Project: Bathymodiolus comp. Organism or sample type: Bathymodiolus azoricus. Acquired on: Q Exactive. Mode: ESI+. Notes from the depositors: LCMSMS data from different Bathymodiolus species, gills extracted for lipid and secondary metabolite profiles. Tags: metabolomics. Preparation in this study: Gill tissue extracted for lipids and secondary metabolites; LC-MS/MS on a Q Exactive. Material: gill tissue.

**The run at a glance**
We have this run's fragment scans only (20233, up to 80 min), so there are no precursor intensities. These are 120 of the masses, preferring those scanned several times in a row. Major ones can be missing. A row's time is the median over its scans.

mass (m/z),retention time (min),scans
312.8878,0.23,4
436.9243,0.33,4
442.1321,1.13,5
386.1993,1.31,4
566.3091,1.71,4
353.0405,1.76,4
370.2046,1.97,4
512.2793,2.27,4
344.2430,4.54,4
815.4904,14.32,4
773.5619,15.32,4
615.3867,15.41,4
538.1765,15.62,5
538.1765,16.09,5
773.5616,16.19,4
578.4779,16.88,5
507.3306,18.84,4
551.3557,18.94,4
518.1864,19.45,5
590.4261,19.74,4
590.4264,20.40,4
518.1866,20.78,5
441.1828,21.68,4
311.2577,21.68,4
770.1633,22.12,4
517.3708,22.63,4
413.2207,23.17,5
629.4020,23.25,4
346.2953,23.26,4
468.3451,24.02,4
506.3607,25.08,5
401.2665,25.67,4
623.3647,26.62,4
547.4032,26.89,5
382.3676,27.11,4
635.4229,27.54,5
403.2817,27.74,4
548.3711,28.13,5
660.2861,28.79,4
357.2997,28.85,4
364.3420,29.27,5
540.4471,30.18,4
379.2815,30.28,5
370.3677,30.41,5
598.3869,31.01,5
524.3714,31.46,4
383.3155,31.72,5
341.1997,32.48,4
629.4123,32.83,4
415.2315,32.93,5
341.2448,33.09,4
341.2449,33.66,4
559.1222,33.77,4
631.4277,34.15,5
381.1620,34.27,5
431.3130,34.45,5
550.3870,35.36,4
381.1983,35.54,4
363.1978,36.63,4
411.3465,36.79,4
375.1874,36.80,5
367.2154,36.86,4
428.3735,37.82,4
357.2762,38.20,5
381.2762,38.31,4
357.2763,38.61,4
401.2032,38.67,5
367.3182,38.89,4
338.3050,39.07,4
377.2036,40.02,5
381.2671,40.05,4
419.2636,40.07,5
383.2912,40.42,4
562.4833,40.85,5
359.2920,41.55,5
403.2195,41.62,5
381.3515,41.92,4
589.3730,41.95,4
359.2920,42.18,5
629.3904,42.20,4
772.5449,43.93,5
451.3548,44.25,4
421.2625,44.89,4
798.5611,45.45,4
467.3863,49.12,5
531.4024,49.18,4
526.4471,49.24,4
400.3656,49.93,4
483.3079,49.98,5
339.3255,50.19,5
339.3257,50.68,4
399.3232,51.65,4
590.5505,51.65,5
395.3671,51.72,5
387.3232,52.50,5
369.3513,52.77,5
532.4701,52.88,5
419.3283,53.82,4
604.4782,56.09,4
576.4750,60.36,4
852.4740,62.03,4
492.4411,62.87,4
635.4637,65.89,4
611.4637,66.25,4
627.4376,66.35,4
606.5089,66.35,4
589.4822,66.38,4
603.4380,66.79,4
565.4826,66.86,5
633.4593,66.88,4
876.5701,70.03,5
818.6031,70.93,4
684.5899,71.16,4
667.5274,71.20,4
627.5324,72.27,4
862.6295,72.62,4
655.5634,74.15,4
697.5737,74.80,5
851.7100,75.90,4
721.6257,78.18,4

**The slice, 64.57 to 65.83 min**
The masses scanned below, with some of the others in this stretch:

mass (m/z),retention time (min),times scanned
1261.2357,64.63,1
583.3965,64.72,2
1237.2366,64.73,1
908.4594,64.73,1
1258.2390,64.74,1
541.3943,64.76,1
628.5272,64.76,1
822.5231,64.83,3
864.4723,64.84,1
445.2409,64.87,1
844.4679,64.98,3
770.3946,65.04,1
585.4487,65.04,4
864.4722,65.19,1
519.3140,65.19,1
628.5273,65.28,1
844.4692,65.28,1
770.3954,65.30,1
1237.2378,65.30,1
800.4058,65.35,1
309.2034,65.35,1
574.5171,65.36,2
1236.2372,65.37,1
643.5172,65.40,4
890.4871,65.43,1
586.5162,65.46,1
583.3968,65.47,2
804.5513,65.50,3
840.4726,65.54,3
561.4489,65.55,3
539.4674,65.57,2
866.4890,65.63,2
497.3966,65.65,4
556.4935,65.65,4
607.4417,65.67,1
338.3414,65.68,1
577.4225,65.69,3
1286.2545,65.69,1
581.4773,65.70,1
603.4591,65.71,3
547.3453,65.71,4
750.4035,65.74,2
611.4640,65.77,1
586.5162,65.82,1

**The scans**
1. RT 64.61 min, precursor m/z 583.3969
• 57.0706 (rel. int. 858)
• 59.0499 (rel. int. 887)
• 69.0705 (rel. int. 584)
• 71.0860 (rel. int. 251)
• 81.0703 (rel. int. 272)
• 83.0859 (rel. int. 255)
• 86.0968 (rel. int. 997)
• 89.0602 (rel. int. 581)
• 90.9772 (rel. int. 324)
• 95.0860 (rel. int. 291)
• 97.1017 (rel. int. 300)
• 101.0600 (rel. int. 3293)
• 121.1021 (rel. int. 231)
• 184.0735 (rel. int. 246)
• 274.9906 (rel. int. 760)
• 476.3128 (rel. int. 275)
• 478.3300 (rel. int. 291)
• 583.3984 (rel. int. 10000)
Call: By mass alone: 121.1021 C9H13+, 101.0600 C5H9O2+, 97.1017 C7H13+, 95.0860 C7H11+, 89.0602 C4H9O2+, 86.0968 C5H12N+, 83.0859 C6H11+, 81.0703 C6H9+, 71.0860 C5H11+, 69.0705 C5H9+, 57.0706 C4H9+.

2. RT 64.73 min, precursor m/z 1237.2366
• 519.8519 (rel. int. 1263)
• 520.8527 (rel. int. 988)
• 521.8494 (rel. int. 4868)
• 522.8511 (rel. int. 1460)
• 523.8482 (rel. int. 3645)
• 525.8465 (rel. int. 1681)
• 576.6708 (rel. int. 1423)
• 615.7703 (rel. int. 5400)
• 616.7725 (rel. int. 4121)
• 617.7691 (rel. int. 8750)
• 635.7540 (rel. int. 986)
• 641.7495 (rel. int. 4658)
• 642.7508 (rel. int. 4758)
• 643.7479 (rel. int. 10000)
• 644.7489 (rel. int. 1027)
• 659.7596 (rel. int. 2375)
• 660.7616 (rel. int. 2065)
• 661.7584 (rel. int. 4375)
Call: No annotation.

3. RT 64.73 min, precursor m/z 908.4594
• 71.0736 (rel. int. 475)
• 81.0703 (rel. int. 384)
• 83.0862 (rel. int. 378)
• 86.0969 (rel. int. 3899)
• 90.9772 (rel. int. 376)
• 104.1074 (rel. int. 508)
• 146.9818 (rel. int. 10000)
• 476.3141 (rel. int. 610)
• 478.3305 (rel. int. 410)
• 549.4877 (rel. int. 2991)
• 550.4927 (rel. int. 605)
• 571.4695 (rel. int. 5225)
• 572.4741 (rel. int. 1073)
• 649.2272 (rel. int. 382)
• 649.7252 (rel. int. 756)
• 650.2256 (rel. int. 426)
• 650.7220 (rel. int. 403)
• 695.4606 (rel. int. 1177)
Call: By mass alone: 104.1074 C5H14NO+, 86.0969 C5H12N+.

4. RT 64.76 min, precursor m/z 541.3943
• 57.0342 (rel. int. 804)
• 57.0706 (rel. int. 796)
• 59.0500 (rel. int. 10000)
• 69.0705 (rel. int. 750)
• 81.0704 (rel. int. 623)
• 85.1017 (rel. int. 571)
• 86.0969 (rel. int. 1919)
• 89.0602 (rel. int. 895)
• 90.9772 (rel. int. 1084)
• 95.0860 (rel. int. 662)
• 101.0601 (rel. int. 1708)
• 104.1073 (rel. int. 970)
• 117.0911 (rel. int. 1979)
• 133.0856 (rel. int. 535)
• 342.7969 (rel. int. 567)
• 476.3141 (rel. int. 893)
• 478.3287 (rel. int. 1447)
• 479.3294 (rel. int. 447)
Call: By mass alone: 117.0911 C6H13O2+, 104.1073 C5H14NO+, 101.0601 C5H9O2+, 95.0860 C7H11+, 89.0602 C4H9O2+, 86.0969 C5H12N+, 85.1017 C6H13+, 81.0704 C6H9+, 69.0705 C5H9+, 57.0706 C4H9+, 57.0342 C3H5O+.

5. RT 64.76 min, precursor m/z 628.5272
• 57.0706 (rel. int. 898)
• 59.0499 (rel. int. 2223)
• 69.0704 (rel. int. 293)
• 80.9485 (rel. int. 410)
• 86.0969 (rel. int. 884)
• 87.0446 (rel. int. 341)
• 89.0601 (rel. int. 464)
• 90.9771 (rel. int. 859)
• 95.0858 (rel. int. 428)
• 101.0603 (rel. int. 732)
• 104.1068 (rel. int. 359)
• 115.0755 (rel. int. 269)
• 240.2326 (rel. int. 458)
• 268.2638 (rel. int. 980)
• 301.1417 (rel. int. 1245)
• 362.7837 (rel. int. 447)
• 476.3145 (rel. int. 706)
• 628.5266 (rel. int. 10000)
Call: A weak lead: Cer 38:3;O3, C38H71NO4, [M+Na]+. Another ion of the same compound would help confirm this. Confidence 0.50.
Peak formulas, by exact mass: 57.0706 C4H9+; 59.0499 C3H7O+; 69.0704 C5H9+; 86.0969 C5H12N+; 87.0446 C4H7O2+; 95.0858 C7H11+; 101.0603 C5H9O2+; 104.1068 C5H14NO+; 115.0755 C6H11O2+; 240.2326 C15H30NO+; 268.2638 C17H34NO+; 628.5266 precursor

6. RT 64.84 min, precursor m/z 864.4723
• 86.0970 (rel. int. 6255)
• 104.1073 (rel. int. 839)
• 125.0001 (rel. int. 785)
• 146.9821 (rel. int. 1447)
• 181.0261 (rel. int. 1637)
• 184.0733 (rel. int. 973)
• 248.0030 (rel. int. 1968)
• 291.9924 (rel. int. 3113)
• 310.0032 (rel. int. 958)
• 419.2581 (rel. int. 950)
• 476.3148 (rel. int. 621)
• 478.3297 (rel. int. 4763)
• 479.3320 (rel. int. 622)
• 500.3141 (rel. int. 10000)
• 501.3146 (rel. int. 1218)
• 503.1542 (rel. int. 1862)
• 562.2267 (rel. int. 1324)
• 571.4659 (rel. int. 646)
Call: By mass alone: 104.1073 C5H14NO+, 86.0970 C5H12N+.

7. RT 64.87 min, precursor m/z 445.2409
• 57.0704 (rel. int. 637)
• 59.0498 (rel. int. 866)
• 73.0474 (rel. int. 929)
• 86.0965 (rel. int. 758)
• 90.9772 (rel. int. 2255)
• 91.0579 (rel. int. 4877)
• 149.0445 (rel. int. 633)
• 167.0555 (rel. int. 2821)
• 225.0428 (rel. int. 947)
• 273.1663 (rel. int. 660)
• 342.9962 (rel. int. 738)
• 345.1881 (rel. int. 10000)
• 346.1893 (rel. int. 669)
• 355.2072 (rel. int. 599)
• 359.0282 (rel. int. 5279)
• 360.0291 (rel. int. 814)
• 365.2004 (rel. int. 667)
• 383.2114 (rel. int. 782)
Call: By mass alone: 86.0965 C5H12N+, 59.0498 C3H7O+, 57.0704 C4H9+.

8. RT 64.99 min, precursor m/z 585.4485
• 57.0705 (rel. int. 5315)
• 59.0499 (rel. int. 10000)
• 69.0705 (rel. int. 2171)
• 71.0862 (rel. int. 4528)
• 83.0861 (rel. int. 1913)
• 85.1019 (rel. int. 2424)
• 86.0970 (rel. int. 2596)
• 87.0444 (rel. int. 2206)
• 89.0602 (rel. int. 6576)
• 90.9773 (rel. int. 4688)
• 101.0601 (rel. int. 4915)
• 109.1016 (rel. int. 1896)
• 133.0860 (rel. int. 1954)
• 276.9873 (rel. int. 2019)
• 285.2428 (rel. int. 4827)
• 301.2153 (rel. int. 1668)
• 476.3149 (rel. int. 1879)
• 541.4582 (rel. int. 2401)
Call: By mass alone: 133.0860 C6H13O3+, 109.1016 C8H13+, 101.0601 C5H9O2+, 89.0602 C4H9O2+, 87.0444 C4H7O2+, 86.0970 C5H12N+, 85.1019 C6H13+, 83.0861 C6H11+, 71.0862 C5H11+, 69.0705 C5H9+, 59.0499 C3H7O+, 57.0705 C4H9+.

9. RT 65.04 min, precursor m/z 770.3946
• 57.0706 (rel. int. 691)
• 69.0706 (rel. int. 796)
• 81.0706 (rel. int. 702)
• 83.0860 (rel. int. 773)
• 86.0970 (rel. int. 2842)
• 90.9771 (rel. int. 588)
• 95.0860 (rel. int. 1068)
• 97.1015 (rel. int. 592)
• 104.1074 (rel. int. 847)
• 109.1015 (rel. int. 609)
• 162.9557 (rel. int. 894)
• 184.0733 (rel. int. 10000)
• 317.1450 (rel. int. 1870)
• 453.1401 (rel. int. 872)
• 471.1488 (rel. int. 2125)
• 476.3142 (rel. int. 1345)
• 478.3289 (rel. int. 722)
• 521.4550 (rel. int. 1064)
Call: By mass alone: 109.1015 C8H13+, 104.1074 C5H14NO+, 97.1015 C7H13+, 95.0860 C7H11+, 86.0970 C5H12N+, 83.0860 C6H11+, 81.0706 C6H9+, 69.0706 C5H9+, 57.0706 C4H9+.

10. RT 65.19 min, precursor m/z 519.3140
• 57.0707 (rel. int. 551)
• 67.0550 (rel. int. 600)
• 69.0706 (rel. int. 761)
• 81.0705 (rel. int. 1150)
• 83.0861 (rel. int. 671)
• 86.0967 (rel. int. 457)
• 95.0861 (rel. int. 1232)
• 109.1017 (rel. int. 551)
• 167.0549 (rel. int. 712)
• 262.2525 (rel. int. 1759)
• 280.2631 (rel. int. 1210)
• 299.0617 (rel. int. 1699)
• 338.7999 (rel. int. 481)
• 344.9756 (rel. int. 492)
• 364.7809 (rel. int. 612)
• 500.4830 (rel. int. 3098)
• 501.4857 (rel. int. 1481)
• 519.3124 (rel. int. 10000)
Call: By mass alone: 109.1017 C8H13+, 95.0861 C7H11+, 86.0967 C5H12N+, 83.0861 C6H11+, 81.0705 C6H9+, 69.0706 C5H9+, 67.0550 C5H7+.

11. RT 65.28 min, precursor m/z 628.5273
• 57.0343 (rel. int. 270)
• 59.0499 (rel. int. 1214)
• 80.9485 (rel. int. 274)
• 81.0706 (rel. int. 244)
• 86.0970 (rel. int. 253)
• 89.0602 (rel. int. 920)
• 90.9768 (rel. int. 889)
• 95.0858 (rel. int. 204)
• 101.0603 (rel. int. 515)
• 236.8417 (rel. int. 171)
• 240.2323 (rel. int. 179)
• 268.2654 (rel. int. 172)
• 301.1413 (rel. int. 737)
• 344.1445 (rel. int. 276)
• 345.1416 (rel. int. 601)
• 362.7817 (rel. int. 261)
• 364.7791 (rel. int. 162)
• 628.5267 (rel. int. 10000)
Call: By mass alone: 101.0603 C5H9O2+, 95.0858 C7H11+, 89.0602 C4H9O2+, 86.0970 C5H12N+, 81.0706 C6H9+, 59.0499 C3H7O+.

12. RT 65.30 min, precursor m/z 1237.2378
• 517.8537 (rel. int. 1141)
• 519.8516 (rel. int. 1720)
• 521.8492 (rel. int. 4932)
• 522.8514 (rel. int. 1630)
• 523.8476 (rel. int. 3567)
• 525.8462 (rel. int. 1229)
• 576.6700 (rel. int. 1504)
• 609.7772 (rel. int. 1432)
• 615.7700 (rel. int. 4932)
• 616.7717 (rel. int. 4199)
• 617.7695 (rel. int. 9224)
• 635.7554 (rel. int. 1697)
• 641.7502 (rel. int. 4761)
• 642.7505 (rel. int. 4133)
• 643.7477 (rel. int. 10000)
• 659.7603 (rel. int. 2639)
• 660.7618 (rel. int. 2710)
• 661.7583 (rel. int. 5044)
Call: Not annotated.

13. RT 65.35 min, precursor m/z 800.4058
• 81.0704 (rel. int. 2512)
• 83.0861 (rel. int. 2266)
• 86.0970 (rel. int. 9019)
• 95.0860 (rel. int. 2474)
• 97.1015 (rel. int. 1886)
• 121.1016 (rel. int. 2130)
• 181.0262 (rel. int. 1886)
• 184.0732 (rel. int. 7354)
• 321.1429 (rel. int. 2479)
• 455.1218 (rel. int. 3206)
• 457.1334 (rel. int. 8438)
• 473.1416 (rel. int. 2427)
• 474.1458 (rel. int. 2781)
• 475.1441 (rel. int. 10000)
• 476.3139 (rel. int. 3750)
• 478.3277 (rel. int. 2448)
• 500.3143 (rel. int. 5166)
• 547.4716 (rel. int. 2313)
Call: By mass alone: 121.1016 C9H13+, 97.1015 C7H13+, 95.0860 C7H11+, 86.0970 C5H12N+, 83.0861 C6H11+, 81.0704 C6H9+.

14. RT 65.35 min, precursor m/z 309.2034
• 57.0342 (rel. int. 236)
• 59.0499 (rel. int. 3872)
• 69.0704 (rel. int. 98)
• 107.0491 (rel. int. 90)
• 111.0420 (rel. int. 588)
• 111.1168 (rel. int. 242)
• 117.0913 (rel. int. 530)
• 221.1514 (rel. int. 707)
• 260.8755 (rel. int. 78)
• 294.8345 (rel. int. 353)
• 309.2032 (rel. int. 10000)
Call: [M+Na]+ of C16H30O4; a weak lead is 2,2,4-Trimethyl-1,3-pentadienol diisobutyrate, CC(C)C(=O)OCC(C)(C)C(OC(=O)C(C)C)C(C)C or something close to it. Confidence 0.60.
Structure candidates for C16H30O4 [M+Na]+, most likely first: 2,2,4-Trimethyl-1,3-pentadienol diisobutyrate, CC(C)C(=O)OCC(C)(C)C(OC(=O)C(C)C)C(C)C: 0.30; none of these: 0.70
Peak formulas, by exact mass: 57.0342 C3H5O+; 59.0499 C3H7O+; 111.0420 C4H8NaO2+ (loss of C12H22O2); 111.1168 C8H15+ (loss of C8H15NaO4); 117.0913 C6H13O2+ (loss of C10H17NaO2); 221.1514 C12H22NaO2+ (loss of C4H8O2); 309.2032 precursor

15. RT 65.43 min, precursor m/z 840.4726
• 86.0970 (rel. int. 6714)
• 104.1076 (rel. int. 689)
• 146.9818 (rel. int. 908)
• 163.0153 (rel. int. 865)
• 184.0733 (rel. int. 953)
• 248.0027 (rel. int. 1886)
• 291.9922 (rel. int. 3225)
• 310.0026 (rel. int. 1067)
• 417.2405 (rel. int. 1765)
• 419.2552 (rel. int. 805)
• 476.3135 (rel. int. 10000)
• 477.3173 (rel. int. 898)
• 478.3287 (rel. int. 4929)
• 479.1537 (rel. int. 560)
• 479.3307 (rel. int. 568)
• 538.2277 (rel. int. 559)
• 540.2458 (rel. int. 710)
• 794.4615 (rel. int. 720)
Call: By mass alone: 104.1076 C5H14NO+, 86.0970 C5H12N+.

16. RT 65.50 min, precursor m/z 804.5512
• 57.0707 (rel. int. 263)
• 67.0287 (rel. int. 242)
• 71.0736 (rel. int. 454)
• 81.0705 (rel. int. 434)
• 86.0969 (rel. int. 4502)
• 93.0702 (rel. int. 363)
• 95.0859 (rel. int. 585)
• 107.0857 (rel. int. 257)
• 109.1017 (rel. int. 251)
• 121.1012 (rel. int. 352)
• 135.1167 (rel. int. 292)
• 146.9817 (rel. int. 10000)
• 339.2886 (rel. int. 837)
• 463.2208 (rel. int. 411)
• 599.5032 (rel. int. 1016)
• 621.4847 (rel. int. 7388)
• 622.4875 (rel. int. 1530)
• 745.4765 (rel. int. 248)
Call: A weak lead: PC 36:4, C44H80NO8P, [M+Na]+. Confidence 0.58.
Peak formulas, by exact mass: 81.0705 C6H9+; 86.0969 C5H12N+; 95.0859 C7H11+; 146.9817 C2H5NaO4P+; 339.2886 C19H40NaO3+

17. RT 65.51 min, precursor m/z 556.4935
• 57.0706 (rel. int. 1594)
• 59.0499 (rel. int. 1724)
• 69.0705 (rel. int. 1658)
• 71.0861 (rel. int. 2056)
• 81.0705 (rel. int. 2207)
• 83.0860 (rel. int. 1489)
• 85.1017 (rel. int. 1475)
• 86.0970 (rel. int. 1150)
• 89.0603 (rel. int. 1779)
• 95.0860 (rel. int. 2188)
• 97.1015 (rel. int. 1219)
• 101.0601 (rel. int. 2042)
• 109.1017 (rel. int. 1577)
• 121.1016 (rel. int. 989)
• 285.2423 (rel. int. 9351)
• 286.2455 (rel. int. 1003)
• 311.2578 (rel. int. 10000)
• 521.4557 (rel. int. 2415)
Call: Composition C33H66NO5+; not identified further. Confidence 1.00.
Peak formulas, by exact mass: 57.0706 C4H9+; 59.0499 C3H7O+; 69.0705 C5H9+; 71.0861 C5H11+; 81.0705 C6H9+; 83.0860 C6H11+; 85.1017 C6H13+; 95.0860 C7H11+; 97.1015 C7H13+; 101.0601 C5H9O2+; 109.1017 C8H13+; 121.1016 C9H13+; 285.2423 C17H33O3+

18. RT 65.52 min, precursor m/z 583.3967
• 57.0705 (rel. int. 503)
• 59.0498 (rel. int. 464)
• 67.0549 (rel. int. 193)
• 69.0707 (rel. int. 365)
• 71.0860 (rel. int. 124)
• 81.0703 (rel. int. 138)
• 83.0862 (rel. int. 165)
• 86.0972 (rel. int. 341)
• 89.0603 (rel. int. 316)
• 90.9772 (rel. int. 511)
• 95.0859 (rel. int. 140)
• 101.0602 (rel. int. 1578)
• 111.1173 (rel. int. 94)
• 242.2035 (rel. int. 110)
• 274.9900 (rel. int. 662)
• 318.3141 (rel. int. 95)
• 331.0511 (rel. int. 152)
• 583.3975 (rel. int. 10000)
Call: By mass alone: 111.1173 C8H15+, 101.0602 C5H9O2+, 95.0859 C7H11+, 89.0603 C4H9O2+, 86.0972 C5H12N+, 83.0862 C6H11+, 81.0703 C6H9+, 71.0860 C5H11+, 67.0549 C5H7+, 59.0498 C3H7O+, 57.0705 C4H9+.

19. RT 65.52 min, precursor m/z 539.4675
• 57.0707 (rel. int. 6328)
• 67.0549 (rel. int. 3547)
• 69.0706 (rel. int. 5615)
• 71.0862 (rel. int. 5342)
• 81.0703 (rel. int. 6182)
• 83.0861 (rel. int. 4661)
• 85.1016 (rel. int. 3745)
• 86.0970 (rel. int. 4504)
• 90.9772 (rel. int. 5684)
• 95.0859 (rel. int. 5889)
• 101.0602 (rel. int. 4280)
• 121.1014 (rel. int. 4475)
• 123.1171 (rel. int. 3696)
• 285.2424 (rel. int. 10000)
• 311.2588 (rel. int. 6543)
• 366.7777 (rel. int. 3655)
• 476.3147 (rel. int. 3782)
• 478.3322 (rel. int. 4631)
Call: By mass alone: 123.1171 C9H15+, 121.1014 C9H13+, 101.0602 C5H9O2+, 95.0859 C7H11+, 86.0970 C5H12N+, 85.1016 C6H13+, 83.0861 C6H11+, 81.0703 C6H9+, 71.0862 C5H11+, 69.0706 C5H9+, 67.0549 C5H7+.

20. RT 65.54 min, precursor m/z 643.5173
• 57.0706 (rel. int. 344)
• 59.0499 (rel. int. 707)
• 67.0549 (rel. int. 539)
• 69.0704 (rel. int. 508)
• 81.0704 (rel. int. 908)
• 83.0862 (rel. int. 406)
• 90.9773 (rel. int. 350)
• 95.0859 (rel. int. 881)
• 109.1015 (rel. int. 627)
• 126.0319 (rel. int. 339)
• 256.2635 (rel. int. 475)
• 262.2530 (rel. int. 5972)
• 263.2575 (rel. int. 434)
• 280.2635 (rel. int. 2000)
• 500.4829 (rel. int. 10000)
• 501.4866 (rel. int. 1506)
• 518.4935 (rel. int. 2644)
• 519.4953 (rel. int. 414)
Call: [M+H]+ of C36H71N2O5P; a weak lead is CCCCCCCCCC=CCCC=CC(O)C(COP(=O)(O)CCN)NC(=O)CCCCCCCCCCCCCCC or something close to it. Confidence 0.52.
Structure candidates for C36H71N2O5P [M+H]+, most likely first: CCCCCCCCCC=CCCC=CC(O)C(COP(=O)(O)CCN)NC(=O)CCCCCCCCCCCCCCC: 0.28; none of these: 0.72
Peak formulas, by exact mass: 59.0499 C3H7O+; 67.0549 C5H7+; 69.0704 C5H9+; 81.0704 C6H9+; 83.0862 C6H11+; 95.0859 C7H11+; 109.1015 C8H13+; 256.2635 C16H34NO+; 262.2530 C18H32N+; 280.2635 C18H34NO+; 500.4829 C34H62NO+; 518.4935 C34H64NO2+ (loss of C2H8NO3P)

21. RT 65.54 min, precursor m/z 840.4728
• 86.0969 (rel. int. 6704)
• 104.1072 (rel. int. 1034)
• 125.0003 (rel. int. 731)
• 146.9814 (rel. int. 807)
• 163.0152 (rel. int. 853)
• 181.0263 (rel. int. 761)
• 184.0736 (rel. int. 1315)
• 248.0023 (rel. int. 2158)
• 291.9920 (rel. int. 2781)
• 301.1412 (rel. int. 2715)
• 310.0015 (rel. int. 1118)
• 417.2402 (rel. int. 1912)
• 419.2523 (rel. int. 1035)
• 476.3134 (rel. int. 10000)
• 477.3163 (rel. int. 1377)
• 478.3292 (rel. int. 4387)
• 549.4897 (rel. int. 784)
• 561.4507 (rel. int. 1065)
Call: By mass alone: 104.1072 C5H14NO+, 86.0969 C5H12N+.

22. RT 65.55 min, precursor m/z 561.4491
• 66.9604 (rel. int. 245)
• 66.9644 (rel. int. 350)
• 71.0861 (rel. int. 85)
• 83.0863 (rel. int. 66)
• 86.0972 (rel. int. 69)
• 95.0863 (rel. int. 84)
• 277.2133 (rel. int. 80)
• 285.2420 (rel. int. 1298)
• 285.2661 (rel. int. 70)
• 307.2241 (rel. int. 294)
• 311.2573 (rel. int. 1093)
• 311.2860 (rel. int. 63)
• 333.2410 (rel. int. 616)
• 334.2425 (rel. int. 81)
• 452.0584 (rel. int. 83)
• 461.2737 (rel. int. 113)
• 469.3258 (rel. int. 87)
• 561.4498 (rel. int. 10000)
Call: Composition C33H62NaO5+; not identified further.

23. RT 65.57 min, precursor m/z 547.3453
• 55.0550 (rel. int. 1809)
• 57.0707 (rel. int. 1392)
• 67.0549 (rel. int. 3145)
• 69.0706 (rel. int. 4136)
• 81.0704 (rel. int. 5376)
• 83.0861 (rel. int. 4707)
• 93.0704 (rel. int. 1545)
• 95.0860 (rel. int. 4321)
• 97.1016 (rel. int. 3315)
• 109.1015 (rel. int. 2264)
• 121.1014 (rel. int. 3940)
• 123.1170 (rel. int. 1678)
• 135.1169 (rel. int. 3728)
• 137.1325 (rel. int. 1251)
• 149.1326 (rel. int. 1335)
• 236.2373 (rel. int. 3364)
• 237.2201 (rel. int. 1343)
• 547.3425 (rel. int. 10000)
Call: By mass alone: 149.1326 C11H17+, 137.1325 C10H17+, 135.1169 C10H15+, 123.1170 C9H15+, 121.1014 C9H13+, 109.1015 C8H13+, 97.1016 C7H13+, 95.0860 C7H11+, 93.0704 C7H9+, 83.0861 C6H11+, 81.0704 C6H9+, 69.0706 C5H9+, 67.0549 C5H7+.

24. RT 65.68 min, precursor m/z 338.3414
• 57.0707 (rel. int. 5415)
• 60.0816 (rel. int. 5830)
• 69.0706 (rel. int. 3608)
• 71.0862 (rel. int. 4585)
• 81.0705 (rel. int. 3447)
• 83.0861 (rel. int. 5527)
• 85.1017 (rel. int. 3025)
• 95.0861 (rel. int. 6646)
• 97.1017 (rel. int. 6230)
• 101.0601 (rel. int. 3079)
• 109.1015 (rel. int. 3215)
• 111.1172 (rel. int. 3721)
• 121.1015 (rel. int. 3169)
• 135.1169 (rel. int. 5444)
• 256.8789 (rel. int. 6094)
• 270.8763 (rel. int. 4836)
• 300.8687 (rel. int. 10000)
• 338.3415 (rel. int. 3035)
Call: Composition C22H44NO+; not identified further. Confidence 1.00.
Peak formulas, by exact mass: 57.0707 C4H9+; 60.0816 C3H10N+; 69.0706 C5H9+; 71.0862 C5H11+; 81.0705 C6H9+; 83.0861 C6H11+; 85.1017 C6H13+; 95.0861 C7H11+; 97.1017 C7H13+; 109.1015 C8H13+; 111.1172 C8H15+; 121.1015 C9H13+; 135.1169 C10H15+; 338.3415 precursor

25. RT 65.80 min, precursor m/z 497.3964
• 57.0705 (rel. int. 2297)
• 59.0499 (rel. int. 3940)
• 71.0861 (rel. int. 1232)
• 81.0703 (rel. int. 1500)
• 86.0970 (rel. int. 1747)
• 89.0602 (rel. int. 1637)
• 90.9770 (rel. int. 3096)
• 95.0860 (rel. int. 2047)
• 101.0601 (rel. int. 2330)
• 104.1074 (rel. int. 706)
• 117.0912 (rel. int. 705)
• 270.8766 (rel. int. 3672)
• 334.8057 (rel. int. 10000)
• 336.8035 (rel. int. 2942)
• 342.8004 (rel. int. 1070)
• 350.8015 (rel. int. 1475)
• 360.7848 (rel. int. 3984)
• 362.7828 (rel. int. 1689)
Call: By mass alone: 117.0912 C6H13O2+, 104.1074 C5H14NO+, 101.0601 C5H9O2+, 95.0860 C7H11+, 89.0602 C4H9O2+, 86.0970 C5H12N+, 81.0703 C6H9+, 71.0861 C5H11+, 59.0499 C3H7O+, 57.0705 C4H9+.

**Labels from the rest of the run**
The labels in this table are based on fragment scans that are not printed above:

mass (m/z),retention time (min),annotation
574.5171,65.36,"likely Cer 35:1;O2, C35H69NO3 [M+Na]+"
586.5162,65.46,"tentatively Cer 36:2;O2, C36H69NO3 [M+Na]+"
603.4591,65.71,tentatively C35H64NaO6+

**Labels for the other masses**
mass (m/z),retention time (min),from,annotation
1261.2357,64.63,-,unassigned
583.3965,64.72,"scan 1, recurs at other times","unassigned (perhaps background, or a peak's tail)"
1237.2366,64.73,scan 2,unassigned
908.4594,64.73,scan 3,unassigned
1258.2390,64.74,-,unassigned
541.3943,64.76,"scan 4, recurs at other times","unassigned (perhaps background, or a peak's tail)"
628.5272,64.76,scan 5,"tentatively Cer 38:3;O3, C38H71NO4 [M+Na]+"
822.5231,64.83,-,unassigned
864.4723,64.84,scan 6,unassigned
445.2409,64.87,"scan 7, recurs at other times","unassigned (perhaps background, or a peak's tail)"
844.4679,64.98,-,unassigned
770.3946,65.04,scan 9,unassigned
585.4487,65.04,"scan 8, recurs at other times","unassigned (perhaps background, or a peak's tail)"
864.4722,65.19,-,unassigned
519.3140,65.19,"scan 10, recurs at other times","unassigned (perhaps background, or a peak's tail)"
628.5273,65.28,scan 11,unassigned
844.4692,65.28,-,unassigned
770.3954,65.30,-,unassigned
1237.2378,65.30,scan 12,unassigned
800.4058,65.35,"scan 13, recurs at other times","unassigned (perhaps background, or a peak's tail)"
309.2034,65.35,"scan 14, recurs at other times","tentatively 2,2,4-Trimethyl-1,3-pentadienol diisobutyrate or an isomer, C16H30O4 [M+Na]+, usually a lab contaminant (perhaps background, or a peak's tail)"
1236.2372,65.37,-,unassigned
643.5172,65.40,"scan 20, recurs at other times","tentatively CCCCCCCCCC=CCCC=CC(O)C(COP(=O)(O)CCN)NC(=O)CCCCCCCCCCCCCCC or an isomer, C36H71N2O5P [M+H]+ (perhaps background, or a peak's tail)"
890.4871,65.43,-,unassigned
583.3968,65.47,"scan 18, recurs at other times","unassigned (perhaps background, or a peak's tail)"
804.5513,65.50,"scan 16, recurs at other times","tentatively PC 36:4, C44H80NO8P [M+Na]+ (perhaps background, or a peak's tail)"
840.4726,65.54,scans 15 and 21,unassigned
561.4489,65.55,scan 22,probably C33H62NaO5+
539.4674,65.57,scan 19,unassigned
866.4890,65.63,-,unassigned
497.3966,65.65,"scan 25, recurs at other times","unassigned (perhaps background, or a peak's tail)"
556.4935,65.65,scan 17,C33H66NO5+
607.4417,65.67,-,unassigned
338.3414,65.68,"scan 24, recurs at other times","C22H44NO+ (perhaps background, or a peak's tail)"
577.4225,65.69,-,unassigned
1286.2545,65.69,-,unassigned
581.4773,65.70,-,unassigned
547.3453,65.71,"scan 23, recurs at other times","unassigned (perhaps background, or a peak's tail)"
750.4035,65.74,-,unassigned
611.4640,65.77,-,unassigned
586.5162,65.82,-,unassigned